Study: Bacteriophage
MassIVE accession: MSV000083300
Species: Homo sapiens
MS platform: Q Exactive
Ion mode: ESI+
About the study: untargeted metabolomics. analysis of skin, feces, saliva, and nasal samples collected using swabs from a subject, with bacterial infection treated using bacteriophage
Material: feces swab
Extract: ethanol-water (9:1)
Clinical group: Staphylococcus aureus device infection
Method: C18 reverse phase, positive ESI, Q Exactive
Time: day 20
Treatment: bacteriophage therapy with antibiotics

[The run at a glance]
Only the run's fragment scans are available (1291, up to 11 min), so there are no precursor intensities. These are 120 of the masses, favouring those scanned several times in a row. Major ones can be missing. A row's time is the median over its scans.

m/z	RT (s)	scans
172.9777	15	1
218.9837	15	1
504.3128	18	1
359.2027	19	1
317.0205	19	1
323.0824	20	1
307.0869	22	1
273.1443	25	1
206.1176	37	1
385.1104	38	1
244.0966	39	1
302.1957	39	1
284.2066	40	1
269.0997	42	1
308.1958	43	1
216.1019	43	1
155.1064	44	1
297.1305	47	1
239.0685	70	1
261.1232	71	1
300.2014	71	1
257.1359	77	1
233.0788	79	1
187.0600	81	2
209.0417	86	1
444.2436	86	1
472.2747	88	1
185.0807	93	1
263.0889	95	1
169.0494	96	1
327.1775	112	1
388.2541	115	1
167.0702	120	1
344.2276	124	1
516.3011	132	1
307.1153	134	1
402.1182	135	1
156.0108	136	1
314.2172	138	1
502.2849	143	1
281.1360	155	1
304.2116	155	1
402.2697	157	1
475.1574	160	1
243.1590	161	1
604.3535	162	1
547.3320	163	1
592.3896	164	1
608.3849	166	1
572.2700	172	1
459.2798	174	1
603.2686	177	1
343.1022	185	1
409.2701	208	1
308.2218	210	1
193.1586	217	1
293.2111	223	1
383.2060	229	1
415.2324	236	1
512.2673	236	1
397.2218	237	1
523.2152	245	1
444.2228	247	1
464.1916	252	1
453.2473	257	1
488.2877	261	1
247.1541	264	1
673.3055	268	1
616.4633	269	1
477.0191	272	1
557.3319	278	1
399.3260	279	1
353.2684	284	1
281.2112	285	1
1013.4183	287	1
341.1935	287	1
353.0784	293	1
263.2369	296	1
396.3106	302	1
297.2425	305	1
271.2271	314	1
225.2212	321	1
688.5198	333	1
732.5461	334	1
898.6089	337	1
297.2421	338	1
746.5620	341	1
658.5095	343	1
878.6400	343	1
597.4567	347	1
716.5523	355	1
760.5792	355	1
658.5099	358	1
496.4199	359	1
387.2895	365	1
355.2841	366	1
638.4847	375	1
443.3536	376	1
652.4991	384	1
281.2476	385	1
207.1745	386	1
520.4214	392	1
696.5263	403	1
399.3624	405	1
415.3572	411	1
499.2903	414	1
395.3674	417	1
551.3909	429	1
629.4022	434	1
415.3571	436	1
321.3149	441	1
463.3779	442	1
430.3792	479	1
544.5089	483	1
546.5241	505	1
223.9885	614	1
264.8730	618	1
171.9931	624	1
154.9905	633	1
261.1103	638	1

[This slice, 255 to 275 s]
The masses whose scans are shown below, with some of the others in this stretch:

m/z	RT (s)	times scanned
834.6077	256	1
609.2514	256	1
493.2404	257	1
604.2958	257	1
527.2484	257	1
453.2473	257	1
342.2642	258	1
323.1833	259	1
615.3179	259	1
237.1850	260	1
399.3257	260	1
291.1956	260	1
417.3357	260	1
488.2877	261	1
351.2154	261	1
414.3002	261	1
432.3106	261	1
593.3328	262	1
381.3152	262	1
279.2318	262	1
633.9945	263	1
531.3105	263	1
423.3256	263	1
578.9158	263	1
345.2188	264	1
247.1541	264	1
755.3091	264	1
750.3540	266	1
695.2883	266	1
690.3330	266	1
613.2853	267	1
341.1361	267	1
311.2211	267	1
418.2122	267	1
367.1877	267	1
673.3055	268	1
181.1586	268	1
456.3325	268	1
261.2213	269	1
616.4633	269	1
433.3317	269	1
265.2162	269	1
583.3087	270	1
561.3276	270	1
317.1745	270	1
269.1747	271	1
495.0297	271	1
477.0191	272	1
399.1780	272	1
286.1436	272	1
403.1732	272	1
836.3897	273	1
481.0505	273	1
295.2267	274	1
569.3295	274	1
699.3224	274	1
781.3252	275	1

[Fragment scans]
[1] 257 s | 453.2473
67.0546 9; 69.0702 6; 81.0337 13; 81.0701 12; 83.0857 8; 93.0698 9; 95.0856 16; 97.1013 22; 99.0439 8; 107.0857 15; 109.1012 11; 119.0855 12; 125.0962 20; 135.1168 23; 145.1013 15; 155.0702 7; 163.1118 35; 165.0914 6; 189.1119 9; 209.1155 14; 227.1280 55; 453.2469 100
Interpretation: Possibly a dimer of the ion at 227.1280. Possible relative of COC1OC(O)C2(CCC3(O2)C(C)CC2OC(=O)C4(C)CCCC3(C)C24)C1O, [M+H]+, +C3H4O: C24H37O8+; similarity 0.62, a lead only. Tentative formulas, best first: C24H37O8+, score 0.43. Fragments with one fitting formula: 165.0914 C10H13O2+, 163.1118 C11H15O+, 155.0702 C8H11O3+, 145.1013 C11H13+, 135.1168 C10H15+, 125.0962 C8H13O+, 119.0855 C9H11+, 109.1012 C8H13+, 107.0857 C8H11+, 99.0439 C5H7O2+, 97.1013 C7H13+, 95.0856 C7H11+, 93.0698 C7H9+, 83.0857 C6H11+, 81.0701 C6H9+, 81.0337 C5H5O+, 69.0702 C5H9+, 67.0546 C5H7+.

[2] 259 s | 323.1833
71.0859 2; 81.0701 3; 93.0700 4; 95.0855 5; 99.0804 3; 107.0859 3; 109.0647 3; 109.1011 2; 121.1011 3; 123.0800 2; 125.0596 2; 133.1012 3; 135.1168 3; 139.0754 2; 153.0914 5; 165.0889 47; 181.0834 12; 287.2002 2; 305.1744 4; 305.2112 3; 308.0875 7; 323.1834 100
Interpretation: Tentative formulas, best first: C16H28NaO5+, score 0.23. Fragments with one fitting formula: 153.0914 C9H13O2+, 135.1168 C10H15+, 133.1012 C10H13+, 121.1011 C9H13+, 109.1011 C8H13+, 109.0647 C7H9O+, 107.0859 C8H11+, 99.0804 C6H11O+, 95.0855 C7H11+, 93.0700 C7H9+, 81.0701 C6H9+, 71.0859 C5H11+.

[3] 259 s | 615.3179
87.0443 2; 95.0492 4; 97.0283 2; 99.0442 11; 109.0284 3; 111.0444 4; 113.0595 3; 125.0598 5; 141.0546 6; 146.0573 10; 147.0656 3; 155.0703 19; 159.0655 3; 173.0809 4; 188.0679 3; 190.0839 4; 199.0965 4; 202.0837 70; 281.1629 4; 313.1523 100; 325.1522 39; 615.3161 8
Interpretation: [M+Na]+ of C33H44N4O6, probably Urobilinogen, CCC1=C(C)C(Cc2[nH]c(Cc3[nH]c(CC4NC(=O)C(C)=C4CC)c(C)c3CCC(=O)O)c(CCC(=O)O)c2C)NC1=O. Likely class: Tetrapyrroles and derivatives.
Ranked candidates for C33H44N4O6 [M+Na]+: 0.72 Urobilinogen, CCC1=C(C)C(Cc2[nH]c(Cc3[nH]c(CC4NC(=O)C(C)=C4CC)c(C)c3CCC(=O)O)c(CCC(=O)O)c2C)NC1=O; 0.08 CCC1=C(C)C(Cc2[nH]c(Cc3[nH]c(CC4NC(=O)C(CC)=C4C)c(C)c3CCC(=O)O)c(CCC(=O)O)c2C)NC1=O; 0.20 not listed
Peaks: m/z 615.3161 C33H44N4NaO6+ (precursor); m/z 325.1522 C17H22N2NaO3+; m/z 313.1523 C16H22N2NaO3+; m/z 202.0837 C10H13NNaO2+; m/z 199.0965 C10H15O4+; m/z 190.0839 C9H13NNaO2+; m/z 155.0703 C8H11O3+; m/z 146.0573 C7H9NNaO+; m/z 141.0546 C7H9O3+; m/z 125.0598 C7H9O2+; m/z 111.0444 C6H7O2+; m/z 99.0442 C5H7O2+

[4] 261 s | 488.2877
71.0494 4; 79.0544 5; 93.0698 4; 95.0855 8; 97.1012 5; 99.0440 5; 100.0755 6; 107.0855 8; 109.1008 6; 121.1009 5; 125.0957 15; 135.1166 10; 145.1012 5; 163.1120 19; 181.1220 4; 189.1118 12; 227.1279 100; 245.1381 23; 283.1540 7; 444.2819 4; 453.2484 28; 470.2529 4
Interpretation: Fragments with one fitting formula: 163.1120 C11H15O+, 145.1012 C11H13+, 135.1166 C10H15+, 125.0957 C8H13O+, 109.1008 C8H13+, 107.0855 C8H11+, 100.0755 C5H10NO+, 97.1012 C7H13+, 95.0855 C7H11+, 79.0544 C6H7+.

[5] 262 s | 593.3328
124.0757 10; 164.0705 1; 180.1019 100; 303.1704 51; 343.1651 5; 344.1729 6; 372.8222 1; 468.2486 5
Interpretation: [M+H]+ of C33H44N4O6, probably Urobilinogen, CCC1=C(C)C(Cc2[nH]c(Cc3[nH]c(CC4NC(=O)C(C)=C4CC)c(C)c3CCC(=O)O)c(CCC(=O)O)c2C)NC1=O. Likely class: Tetrapyrroles and derivatives.
Ranked candidates for C33H44N4O6 [M+H]+: 0.70 Urobilinogen, CCC1=C(C)C(Cc2[nH]c(Cc3[nH]c(CC4NC(=O)C(C)=C4CC)c(C)c3CCC(=O)O)c(CCC(=O)O)c2C)NC1=O; 0.06 CCC1=C(C)C(Cc2[nH]c(Cc3[nH]c(CC4NC(=O)C(CC)=C4C)c(C)c3CCC(=O)O)c(CCC(=O)O)c2C)NC1=O; 0.24 not listed
Peaks: m/z 468.2486 C26H34N3O5+; m/z 343.1651 C19H23N2O4+; m/z 303.1704 C17H23N2O3+; m/z 180.1019 C10H14NO2+; m/z 124.0757 C7H10NO+

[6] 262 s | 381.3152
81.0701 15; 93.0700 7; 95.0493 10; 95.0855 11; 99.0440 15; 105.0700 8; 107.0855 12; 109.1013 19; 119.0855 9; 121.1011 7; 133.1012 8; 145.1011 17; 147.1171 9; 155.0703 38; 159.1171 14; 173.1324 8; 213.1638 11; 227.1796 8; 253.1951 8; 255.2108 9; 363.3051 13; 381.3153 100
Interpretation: The ion is C27H41O+. May be an in-source fragment.
Peaks: m/z 381.3153 C27H41O+ (precursor); m/z 363.3051 C27H39+ loss of H2O; m/z 255.2108 C19H27+; m/z 253.1951 C19H25+; m/z 227.1796 C17H23+; m/z 213.1638 C16H21+; m/z 173.1324 C13H17+; m/z 159.1171 C12H15+; m/z 147.1171 C11H15+; m/z 145.1011 C11H13+; m/z 133.1012 C10H13+; m/z 121.1011 C9H13+; m/z 119.0855 C9H11+; m/z 109.1013 C8H13+; m/z 107.0855 C8H11+; m/z 105.0700 C8H9+; m/z 95.0855 C7H11+; m/z 95.0493 C6H7O+; m/z 93.0700 C7H9+; m/z 81.0701 C6H9+

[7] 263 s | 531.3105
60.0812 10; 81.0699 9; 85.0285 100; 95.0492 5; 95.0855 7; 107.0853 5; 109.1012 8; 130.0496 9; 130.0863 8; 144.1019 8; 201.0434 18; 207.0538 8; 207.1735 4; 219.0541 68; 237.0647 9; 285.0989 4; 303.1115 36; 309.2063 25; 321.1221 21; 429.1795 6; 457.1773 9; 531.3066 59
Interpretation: Fragments with one fitting formula: 144.1019 C7H14NO2+, 130.0863 C6H12NO2+, 130.0496 C5H8NO3+, 109.1012 C8H13+, 95.0855 C7H11+, 85.0285 C4H5O2+, 81.0699 C6H9+, 60.0812 C3H10N+.

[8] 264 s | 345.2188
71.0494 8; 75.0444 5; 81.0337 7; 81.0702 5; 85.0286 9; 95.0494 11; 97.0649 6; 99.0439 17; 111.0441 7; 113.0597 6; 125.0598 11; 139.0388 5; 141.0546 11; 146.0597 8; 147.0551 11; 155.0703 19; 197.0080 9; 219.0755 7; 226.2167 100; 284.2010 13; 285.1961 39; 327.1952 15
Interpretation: Fragments with one fitting formula: 155.0703 C8H11O3+, 146.0597 C9H8NO+, 141.0546 C7H9O3+, 125.0598 C7H9O2+, 113.0597 C6H9O2+, 111.0441 C6H7O2+, 99.0439 C5H7O2+, 97.0649 C6H9O+, 95.0494 C6H7O+, 85.0286 C4H5O2+, 81.0702 C6H9+, 81.0337 C5H5O+, 75.0444 C3H7O2+, 71.0494 C4H7O+.

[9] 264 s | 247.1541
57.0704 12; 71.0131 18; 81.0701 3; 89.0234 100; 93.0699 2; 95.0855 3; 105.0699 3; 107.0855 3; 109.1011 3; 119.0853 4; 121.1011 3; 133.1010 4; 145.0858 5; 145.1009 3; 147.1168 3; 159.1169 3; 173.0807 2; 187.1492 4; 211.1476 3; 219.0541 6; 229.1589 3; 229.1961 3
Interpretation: Tentatively dibutyl (s)-malate, CCCCOC(=O)CC(O)C(=O)OCCCC (C12H22O5, [M+H]+).
Ranked candidates for C12H22O5 [M+H]+: 0.55 dibutyl (s)-malate, CCCCOC(=O)CC(O)C(=O)OCCCC; 0.45 not listed
Peaks: m/z 145.0858 C7H13O3+; m/z 89.0234 C3H5O3+; m/z 71.0131 C3H3O2+; m/z 57.0704 C4H9+

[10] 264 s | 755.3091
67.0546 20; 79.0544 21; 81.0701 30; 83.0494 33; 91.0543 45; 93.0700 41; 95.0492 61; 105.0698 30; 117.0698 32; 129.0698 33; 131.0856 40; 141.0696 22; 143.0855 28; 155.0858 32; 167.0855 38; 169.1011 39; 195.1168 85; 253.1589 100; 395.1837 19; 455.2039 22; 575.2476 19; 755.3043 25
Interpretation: Best ion formula, uncertain: C34H52NaO17+. This ion alone may not settle the call.
Peaks: m/z 755.3043 C34H52NaO17+ (precursor); m/z 575.2476 C28H40NaO11+; m/z 455.2039 C24H32NaO7+; m/z 395.1837 C22H28NaO5+; m/z 253.1589 C18H21O+; m/z 195.1168 C15H15+; m/z 169.1011 C13H13+; m/z 167.0855 C13H11+; m/z 155.0858 C12H11+; m/z 143.0855 C11H11+; m/z 141.0696 C11H9+; m/z 131.0856 C10H11+; m/z 129.0698 C10H9+; m/z 117.0698 C9H9+; m/z 105.0698 C8H9+; m/z 95.0492 C6H7O+; m/z 93.0700 C7H9+; m/z 91.0543 C7H7+; m/z 83.0494 C5H7O+; m/z 81.0701 C6H9+; m/z 79.0544 C6H7+; m/z 67.0546 C5H7+

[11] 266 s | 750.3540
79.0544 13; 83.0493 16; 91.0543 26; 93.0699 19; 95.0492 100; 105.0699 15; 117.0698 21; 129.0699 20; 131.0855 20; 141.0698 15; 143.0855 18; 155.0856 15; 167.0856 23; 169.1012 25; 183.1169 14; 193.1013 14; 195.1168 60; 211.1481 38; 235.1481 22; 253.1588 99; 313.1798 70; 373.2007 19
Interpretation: Ion C34H56NO17+, likely [M+NH4]+ of C34H52O17; structure open.
Peaks: m/z 373.2007 C22H29O5+; m/z 313.1798 C20H25O3+; m/z 253.1588 C18H21O+; m/z 235.1481 C18H19+; m/z 211.1481 C16H19+; m/z 195.1168 C15H15+; m/z 193.1013 C15H13+; m/z 183.1169 C14H15+; m/z 169.1012 C13H13+; m/z 167.0856 C13H11+; m/z 155.0856 C12H11+; m/z 143.0855 C11H11+; m/z 141.0698 C11H9+; m/z 131.0855 C10H11+; m/z 129.0699 C10H9+; m/z 117.0698 C9H9+; m/z 105.0699 C8H9+; m/z 95.0492 C6H7O+; m/z 93.0699 C7H9+; m/z 91.0543 C7H7+; m/z 83.0493 C5H7O+; m/z 79.0544 C6H7+

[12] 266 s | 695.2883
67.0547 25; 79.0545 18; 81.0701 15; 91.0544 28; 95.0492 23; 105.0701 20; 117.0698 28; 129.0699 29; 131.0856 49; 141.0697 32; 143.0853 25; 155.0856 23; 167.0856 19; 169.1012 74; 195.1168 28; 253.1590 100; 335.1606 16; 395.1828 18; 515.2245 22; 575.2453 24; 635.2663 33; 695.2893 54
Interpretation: Ion C32H48NaO15+, likely [M+Na]+ of C32H48O15; structure open. This ion alone may not settle the call.
Peaks: m/z 695.2893 C32H48NaO15+ (precursor); m/z 635.2663 C30H44NaO13+ loss of C2H4O2; m/z 575.2453 C28H40NaO11+; m/z 515.2245 C26H36NaO9+; m/z 395.1828 C22H28NaO5+; m/z 253.1590 C18H21O+; m/z 195.1168 C15H15+; m/z 169.1012 C13H13+; m/z 167.0856 C13H11+; m/z 155.0856 C12H11+; m/z 143.0853 C11H11+; m/z 141.0697 C11H9+; m/z 131.0856 C10H11+; m/z 129.0699 C10H9+; m/z 117.0698 C9H9+; m/z 105.0701 C8H9+; m/z 95.0492 C6H7O+; m/z 91.0544 C7H7+; m/z 81.0701 C6H9+; m/z 79.0545 C6H7+; m/z 67.0547 C5H7+

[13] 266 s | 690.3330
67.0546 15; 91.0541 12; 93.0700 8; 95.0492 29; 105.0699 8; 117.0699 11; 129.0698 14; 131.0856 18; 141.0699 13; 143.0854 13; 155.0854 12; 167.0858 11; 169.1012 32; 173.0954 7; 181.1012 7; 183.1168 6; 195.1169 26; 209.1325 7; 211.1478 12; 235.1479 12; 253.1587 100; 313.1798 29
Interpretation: Elutes with scan 12, and together they fit one molecule, C32H48O15, as [M+Na]+ there and [M+NH4]+ here. The ion is then C32H52NO15+.
Peaks: m/z 313.1798 C20H25O3+; m/z 253.1587 C18H21O+; m/z 235.1479 C18H19+; m/z 211.1478 C16H19+; m/z 209.1325 C16H17+; m/z 195.1169 C15H15+; m/z 183.1168 C14H15+; m/z 181.1012 C14H13+; m/z 173.0954 C12H13O+; m/z 169.1012 C13H13+; m/z 167.0858 C13H11+; m/z 155.0854 C12H11+; m/z 143.0854 C11H11+; m/z 141.0699 C11H9+; m/z 131.0856 C10H11+; m/z 129.0698 C10H9+; m/z 117.0699 C9H9+; m/z 105.0699 C8H9+; m/z 95.0492 C6H7O+; m/z 93.0700 C7H9+; m/z 91.0541 C7H7+; m/z 67.0546 C5H7+

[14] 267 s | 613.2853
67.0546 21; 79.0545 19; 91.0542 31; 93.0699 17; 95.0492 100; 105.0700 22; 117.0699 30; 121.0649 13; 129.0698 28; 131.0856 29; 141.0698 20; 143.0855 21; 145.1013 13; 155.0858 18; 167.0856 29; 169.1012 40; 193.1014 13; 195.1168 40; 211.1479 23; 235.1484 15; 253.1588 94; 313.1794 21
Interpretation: Tentative formulas, best first: C30H45O13+, score 0.85. Top candidate: [M+H]+ of C30H44O13. Under C30H45O13+: peaks explained: 313.1794 C20H25O3+, 253.1588 C18H21O+, 235.1484 C18H19+, 211.1479 C16H19+, 195.1168 C15H15+, 193.1014 C15H13+, 169.1012 C13H13+, 167.0856 C13H11+, 155.0858 C12H11+, 145.1013 C11H13+, 143.0855 C11H11+, 141.0698 C11H9+, 131.0856 C10H11+, 129.0698 C10H9+, 121.0649 C8H9O+, 117.0699 C9H9+, 105.0700 C8H9+, 95.0492 C6H7O+, 93.0699 C7H9+, 91.0542 C7H7+, 79.0545 C6H7+, 67.0546 C5H7+.

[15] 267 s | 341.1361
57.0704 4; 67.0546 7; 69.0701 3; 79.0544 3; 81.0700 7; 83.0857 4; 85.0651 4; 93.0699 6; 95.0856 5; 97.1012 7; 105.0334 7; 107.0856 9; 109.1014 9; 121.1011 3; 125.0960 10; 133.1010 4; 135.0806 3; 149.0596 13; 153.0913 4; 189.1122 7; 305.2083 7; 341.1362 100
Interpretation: Best ion formula, uncertain: C18H22NaO5+. This ion alone may not settle the call.
Peaks: m/z 341.1362 C18H22NaO5+ (precursor); m/z 189.1122 C9H17O4+; m/z 153.0913 C9H13O2+; m/z 149.0596 C9H9O2+; m/z 135.0806 C9H11O+; m/z 133.1010 C10H13+; m/z 125.0960 C8H13O+; m/z 121.1011 C9H13+; m/z 109.1014 C8H13+; m/z 107.0856 C8H11+; m/z 105.0334 C7H5O+; m/z 97.1012 C7H13+; m/z 95.0856 C7H11+; m/z 93.0699 C7H9+; m/z 85.0651 C5H9O+; m/z 83.0857 C6H11+; m/z 81.0700 C6H9+; m/z 79.0544 C6H7+; m/z 69.0701 C5H9+; m/z 67.0546 C5H7+; m/z 57.0704 C4H9+

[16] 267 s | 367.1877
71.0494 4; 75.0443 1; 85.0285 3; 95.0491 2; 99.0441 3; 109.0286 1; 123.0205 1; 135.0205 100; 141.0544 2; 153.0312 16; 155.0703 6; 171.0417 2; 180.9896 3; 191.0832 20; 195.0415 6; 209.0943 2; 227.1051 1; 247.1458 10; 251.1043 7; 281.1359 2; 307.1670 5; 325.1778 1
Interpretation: Tentative formulas, best first: C16H32O7P+, score 0.46; C21H28NaO4+, score 0.13. Fragments with one fitting formula: 155.0703 C8H11O3+.

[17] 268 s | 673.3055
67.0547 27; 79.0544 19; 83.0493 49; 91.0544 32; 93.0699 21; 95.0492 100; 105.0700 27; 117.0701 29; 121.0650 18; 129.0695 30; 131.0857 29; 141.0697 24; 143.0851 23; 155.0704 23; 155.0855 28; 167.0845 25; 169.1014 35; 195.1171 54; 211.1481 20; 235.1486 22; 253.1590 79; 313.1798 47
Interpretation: Elutes with scan 12, and the two masses fit one molecule, C32H48O15, as [M+Na]+ there and [M+H]+ here. That would make the ion C32H49O15+.
Peaks: m/z 313.1798 C20H25O3+; m/z 253.1590 C18H21O+; m/z 235.1486 C18H19+; m/z 211.1481 C16H19+; m/z 195.1171 C15H15+; m/z 169.1014 C13H13+; m/z 155.0855 C12H11+; m/z 155.0704 C8H11O3+; m/z 143.0851 C11H11+; m/z 141.0697 C11H9+; m/z 131.0857 C10H11+; m/z 129.0695 C10H9+; m/z 121.0650 C8H9O+; m/z 117.0701 C9H9+; m/z 105.0700 C8H9+; m/z 95.0492 C6H7O+; m/z 93.0699 C7H9+; m/z 91.0544 C7H7+; m/z 83.0493 C5H7O+; m/z 79.0544 C6H7+; m/z 67.0547 C5H7+

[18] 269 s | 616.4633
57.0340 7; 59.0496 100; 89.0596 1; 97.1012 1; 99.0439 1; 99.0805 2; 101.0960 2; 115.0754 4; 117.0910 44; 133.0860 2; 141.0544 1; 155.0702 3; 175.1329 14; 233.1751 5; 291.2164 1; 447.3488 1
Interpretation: [M+NH4]+ of C30H62O11, probably PPG (10), CC(O)COC(C)COC(C)COC(C)COC(C)COC(C)COC(C)COC(C)COC(C)COC(C)CO. Likely class: Organooxygen compounds.
Ranked candidates for C30H62O11 [M+NH4]+: 0.81 PPG (10), CC(O)COC(C)COC(C)COC(C)COC(C)COC(C)COC(C)COC(C)COC(C)COC(C)CO; 0.06 CC(O)COC(C)COC(C)COC(C)COC(C)COCC(C)OCC(C)OCC(C)OCC(C)OCC(C)O; 0.13 not listed
Peaks: m/z 233.1751 C12H25O4+; m/z 175.1329 C9H19O3+; m/z 117.0910 C6H13O2+; m/z 115.0754 C6H11O2+; m/z 59.0496 C3H7O+; m/z 57.0340 C3H5O+

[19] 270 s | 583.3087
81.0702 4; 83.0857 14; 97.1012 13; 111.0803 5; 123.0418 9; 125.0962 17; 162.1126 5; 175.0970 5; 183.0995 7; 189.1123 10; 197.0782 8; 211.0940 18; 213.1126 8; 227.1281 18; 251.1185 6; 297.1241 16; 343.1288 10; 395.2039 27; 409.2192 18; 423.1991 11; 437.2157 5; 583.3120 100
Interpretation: Best ion formula, uncertain: C28H48NaO11+.
Peaks: m/z 583.3120 C28H48NaO11+ (precursor); m/z 437.2157 C21H34NaO8+; m/z 423.1991 C20H32NaO8+; m/z 409.2192 C20H34NaO7+; m/z 395.2039 C19H32NaO7+; m/z 227.1281 C12H19O4+; m/z 213.1126 C11H17O4+; m/z 211.0940 C9H16NaO4+; m/z 197.0782 C8H14NaO4+; m/z 189.1123 C9H17O4+; m/z 183.0995 C8H16NaO3+; m/z 175.0970 C8H15O4+; m/z 125.0962 C8H13O+; m/z 123.0418 C5H8NaO2+; m/z 111.0803 C7H11O+; m/z 97.1012 C7H13+; m/z 83.0857 C6H11+; m/z 81.0702 C6H9+

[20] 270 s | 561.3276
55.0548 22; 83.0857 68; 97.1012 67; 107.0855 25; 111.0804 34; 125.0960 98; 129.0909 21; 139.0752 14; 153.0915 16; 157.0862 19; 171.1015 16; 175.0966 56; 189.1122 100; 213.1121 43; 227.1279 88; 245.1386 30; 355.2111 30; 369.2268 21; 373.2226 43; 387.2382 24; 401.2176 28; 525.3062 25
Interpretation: Best ion formula, uncertain: C28H49O11+.
Peaks: m/z 525.3062 C28H45O9+ loss of 2 H2O; m/z 401.2176 C20H33O8+; m/z 387.2382 C20H35O7+; m/z 373.2226 C19H33O7+; m/z 369.2268 C20H33O6+; m/z 355.2111 C19H31O6+; m/z 245.1386 C12H21O5+; m/z 227.1279 C12H19O4+; m/z 213.1121 C11H17O4+; m/z 189.1122 C9H17O4+; m/z 175.0966 C8H15O4+; m/z 171.1015 C9H15O3+; m/z 157.0862 C8H13O3+; m/z 153.0915 C9H13O2+; m/z 139.0752 C8H11O2+; m/z 129.0909 C7H13O2+; m/z 125.0960 C8H13O+; m/z 111.0804 C7H11O+; m/z 107.0855 C8H11+; m/z 97.1012 C7H13+; m/z 83.0857 C6H11+; m/z 55.0548 C4H7+

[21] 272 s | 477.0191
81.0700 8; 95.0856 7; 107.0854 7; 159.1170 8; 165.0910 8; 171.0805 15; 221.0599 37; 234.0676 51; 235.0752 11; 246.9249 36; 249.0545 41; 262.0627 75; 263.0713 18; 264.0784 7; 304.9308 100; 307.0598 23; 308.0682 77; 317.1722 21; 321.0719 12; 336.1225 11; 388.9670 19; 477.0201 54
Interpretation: Fragments with one fitting formula: 159.1170 C12H15+, 107.0854 C8H11+, 95.0856 C7H11+, 81.0700 C6H9+.

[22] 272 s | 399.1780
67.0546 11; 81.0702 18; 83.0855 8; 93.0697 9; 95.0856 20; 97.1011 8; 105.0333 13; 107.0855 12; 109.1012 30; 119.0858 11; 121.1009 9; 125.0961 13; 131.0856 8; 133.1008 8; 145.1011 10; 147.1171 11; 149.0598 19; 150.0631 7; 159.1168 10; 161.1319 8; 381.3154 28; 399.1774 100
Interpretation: Fragments with one fitting formula: 159.1168 C12H15+, 147.1171 C11H15+, 145.1011 C11H13+, 133.1008 C10H13+, 131.0856 C10H11+, 125.0961 C8H13O+, 121.1009 C9H13+, 119.0858 C9H11+, 109.1012 C8H13+, 107.0855 C8H11+, 97.1011 C7H13+, 95.0856 C7H11+, 93.0697 C7H9+, 83.0855 C6H11+, 81.0702 C6H9+, 67.0546 C5H7+.

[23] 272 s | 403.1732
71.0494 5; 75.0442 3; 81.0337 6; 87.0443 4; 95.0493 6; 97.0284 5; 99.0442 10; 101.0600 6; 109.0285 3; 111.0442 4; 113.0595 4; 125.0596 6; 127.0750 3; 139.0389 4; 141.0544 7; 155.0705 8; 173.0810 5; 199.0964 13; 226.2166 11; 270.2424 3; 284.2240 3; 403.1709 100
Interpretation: Best ion formula, uncertain: C20H28NaO7+. A better scan would help confirm this.
Peaks: m/z 403.1709 C20H28NaO7+ (precursor); m/z 199.0964 C10H15O4+; m/z 173.0810 C8H13O4+; m/z 155.0705 C8H11O3+; m/z 141.0544 C7H9O3+; m/z 139.0389 C7H7O3+; m/z 127.0750 C7H11O2+; m/z 125.0596 C7H9O2+; m/z 113.0595 C6H9O2+; m/z 111.0442 C6H7O2+; m/z 109.0285 C6H5O2+; m/z 101.0600 C5H9O2+; m/z 99.0442 C5H7O2+; m/z 97.0284 C5H5O2+; m/z 95.0493 C6H7O+; m/z 87.0443 C4H7O2+; m/z 81.0337 C5H5O+; m/z 75.0442 C3H7O2+; m/z 71.0494 C4H7O+

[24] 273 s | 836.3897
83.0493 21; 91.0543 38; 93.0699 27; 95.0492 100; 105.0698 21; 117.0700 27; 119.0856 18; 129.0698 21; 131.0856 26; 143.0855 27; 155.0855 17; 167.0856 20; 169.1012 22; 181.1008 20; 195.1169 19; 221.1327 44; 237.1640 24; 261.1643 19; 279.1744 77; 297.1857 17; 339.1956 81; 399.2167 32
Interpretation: Fragments with one fitting formula: 169.1012 C13H13+, 155.0855 C12H11+, 143.0855 C11H11+, 131.0856 C10H11+, 129.0698 C10H9+, 119.0856 C9H11+, 117.0700 C9H9+, 105.0698 C8H9+, 95.0492 C6H7O+, 93.0699 C7H9+, 91.0543 C7H7+, 83.0493 C5H7O+.

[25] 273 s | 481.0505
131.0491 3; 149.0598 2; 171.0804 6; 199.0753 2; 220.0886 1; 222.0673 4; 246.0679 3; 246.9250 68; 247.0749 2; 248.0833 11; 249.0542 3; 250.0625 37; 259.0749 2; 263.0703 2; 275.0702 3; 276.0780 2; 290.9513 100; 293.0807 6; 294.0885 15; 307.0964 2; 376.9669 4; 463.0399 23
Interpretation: Tentative formulas, best first: C19H19ClNaO11+, score 0.09. Neutral losses: H2O to 463.0399.

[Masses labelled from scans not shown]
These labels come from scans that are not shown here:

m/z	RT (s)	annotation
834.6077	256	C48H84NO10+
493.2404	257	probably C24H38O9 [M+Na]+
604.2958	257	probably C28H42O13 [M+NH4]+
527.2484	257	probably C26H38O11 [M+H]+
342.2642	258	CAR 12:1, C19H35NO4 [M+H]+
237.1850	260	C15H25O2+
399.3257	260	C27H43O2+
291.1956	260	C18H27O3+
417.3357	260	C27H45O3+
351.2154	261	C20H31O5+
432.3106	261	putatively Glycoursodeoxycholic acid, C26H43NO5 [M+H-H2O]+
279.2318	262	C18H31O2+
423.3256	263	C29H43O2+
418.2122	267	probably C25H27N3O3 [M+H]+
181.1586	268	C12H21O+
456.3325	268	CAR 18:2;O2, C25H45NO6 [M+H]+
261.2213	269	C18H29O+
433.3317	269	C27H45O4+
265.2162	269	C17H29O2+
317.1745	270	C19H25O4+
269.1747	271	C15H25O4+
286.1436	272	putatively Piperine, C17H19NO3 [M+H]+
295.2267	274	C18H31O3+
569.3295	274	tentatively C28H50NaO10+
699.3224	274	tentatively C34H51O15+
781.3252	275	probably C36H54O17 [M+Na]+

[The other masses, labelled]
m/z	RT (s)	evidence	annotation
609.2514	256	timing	probably [M+Na]+ of the molecule that gives 604.2958 (C28H42O13)
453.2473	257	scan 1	unassigned
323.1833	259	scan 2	unassigned
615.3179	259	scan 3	likely Urobilinogen, C33H44N4O6 [M+Na]+
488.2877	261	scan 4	unassigned
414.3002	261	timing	probably [M+H-2H2O]+ of the molecule that gives 432.3106 (putatively Glycoursodeoxycholic acid)
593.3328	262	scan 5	likely Urobilinogen, C33H44N4O6 [M+H]+
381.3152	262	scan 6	C27H41O+
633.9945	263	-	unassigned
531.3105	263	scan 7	unassigned
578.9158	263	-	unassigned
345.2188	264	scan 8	unassigned
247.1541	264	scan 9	tentatively dibutyl (s)-malate, C12H22O5 [M+H]+, usually a lab contaminant
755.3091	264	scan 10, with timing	probably [M+Na]+ of the molecule that gives 750.3540 (C34H52O17)
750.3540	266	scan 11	probably C34H52O17 [M+NH4]+
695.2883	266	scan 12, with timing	probably [M+Na]+ of the molecule that gives 690.3330 (C32H48O15)
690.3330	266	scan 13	probably C32H48O15 [M+NH4]+
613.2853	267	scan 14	unassigned
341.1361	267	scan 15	tentatively C18H22NaO5+
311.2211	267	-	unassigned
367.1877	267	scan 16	unassigned
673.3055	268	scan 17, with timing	probably [M+H]+ of the molecule that gives 690.3330 (C32H48O15)
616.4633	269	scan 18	likely PPG (10), C30H62O11 [M+NH4]+, usually a lab contaminant
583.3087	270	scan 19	tentatively C28H48NaO11+
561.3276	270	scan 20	tentatively C28H49O11+
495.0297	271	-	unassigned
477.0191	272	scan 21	unassigned
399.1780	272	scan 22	unassigned
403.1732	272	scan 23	tentatively C20H28NaO7+
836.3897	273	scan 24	unassigned
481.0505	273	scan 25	unassigned

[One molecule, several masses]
- At 257 s, 2 masses probably come from one molecule, C28H42O13: 604.2958 [M+NH4]+ and 609.2514 [M+Na]+.
- At 261 s, 2 masses probably come from one molecule, putatively Glycoursodeoxycholic acid (C26H43NO5): 432.3106 [M+H-H2O]+ and 414.3002 [M+H-2H2O]+.
- At 266 s, 2 masses probably come from one molecule, C34H52O17: 750.3540 [M+NH4]+ and 755.3091 [M+Na]+.
- At 266 s, 3 masses probably come from one molecule, C32H48O15: 690.3330 [M+NH4]+, 673.3055 [M+H]+ and 695.2883 [M+Na]+.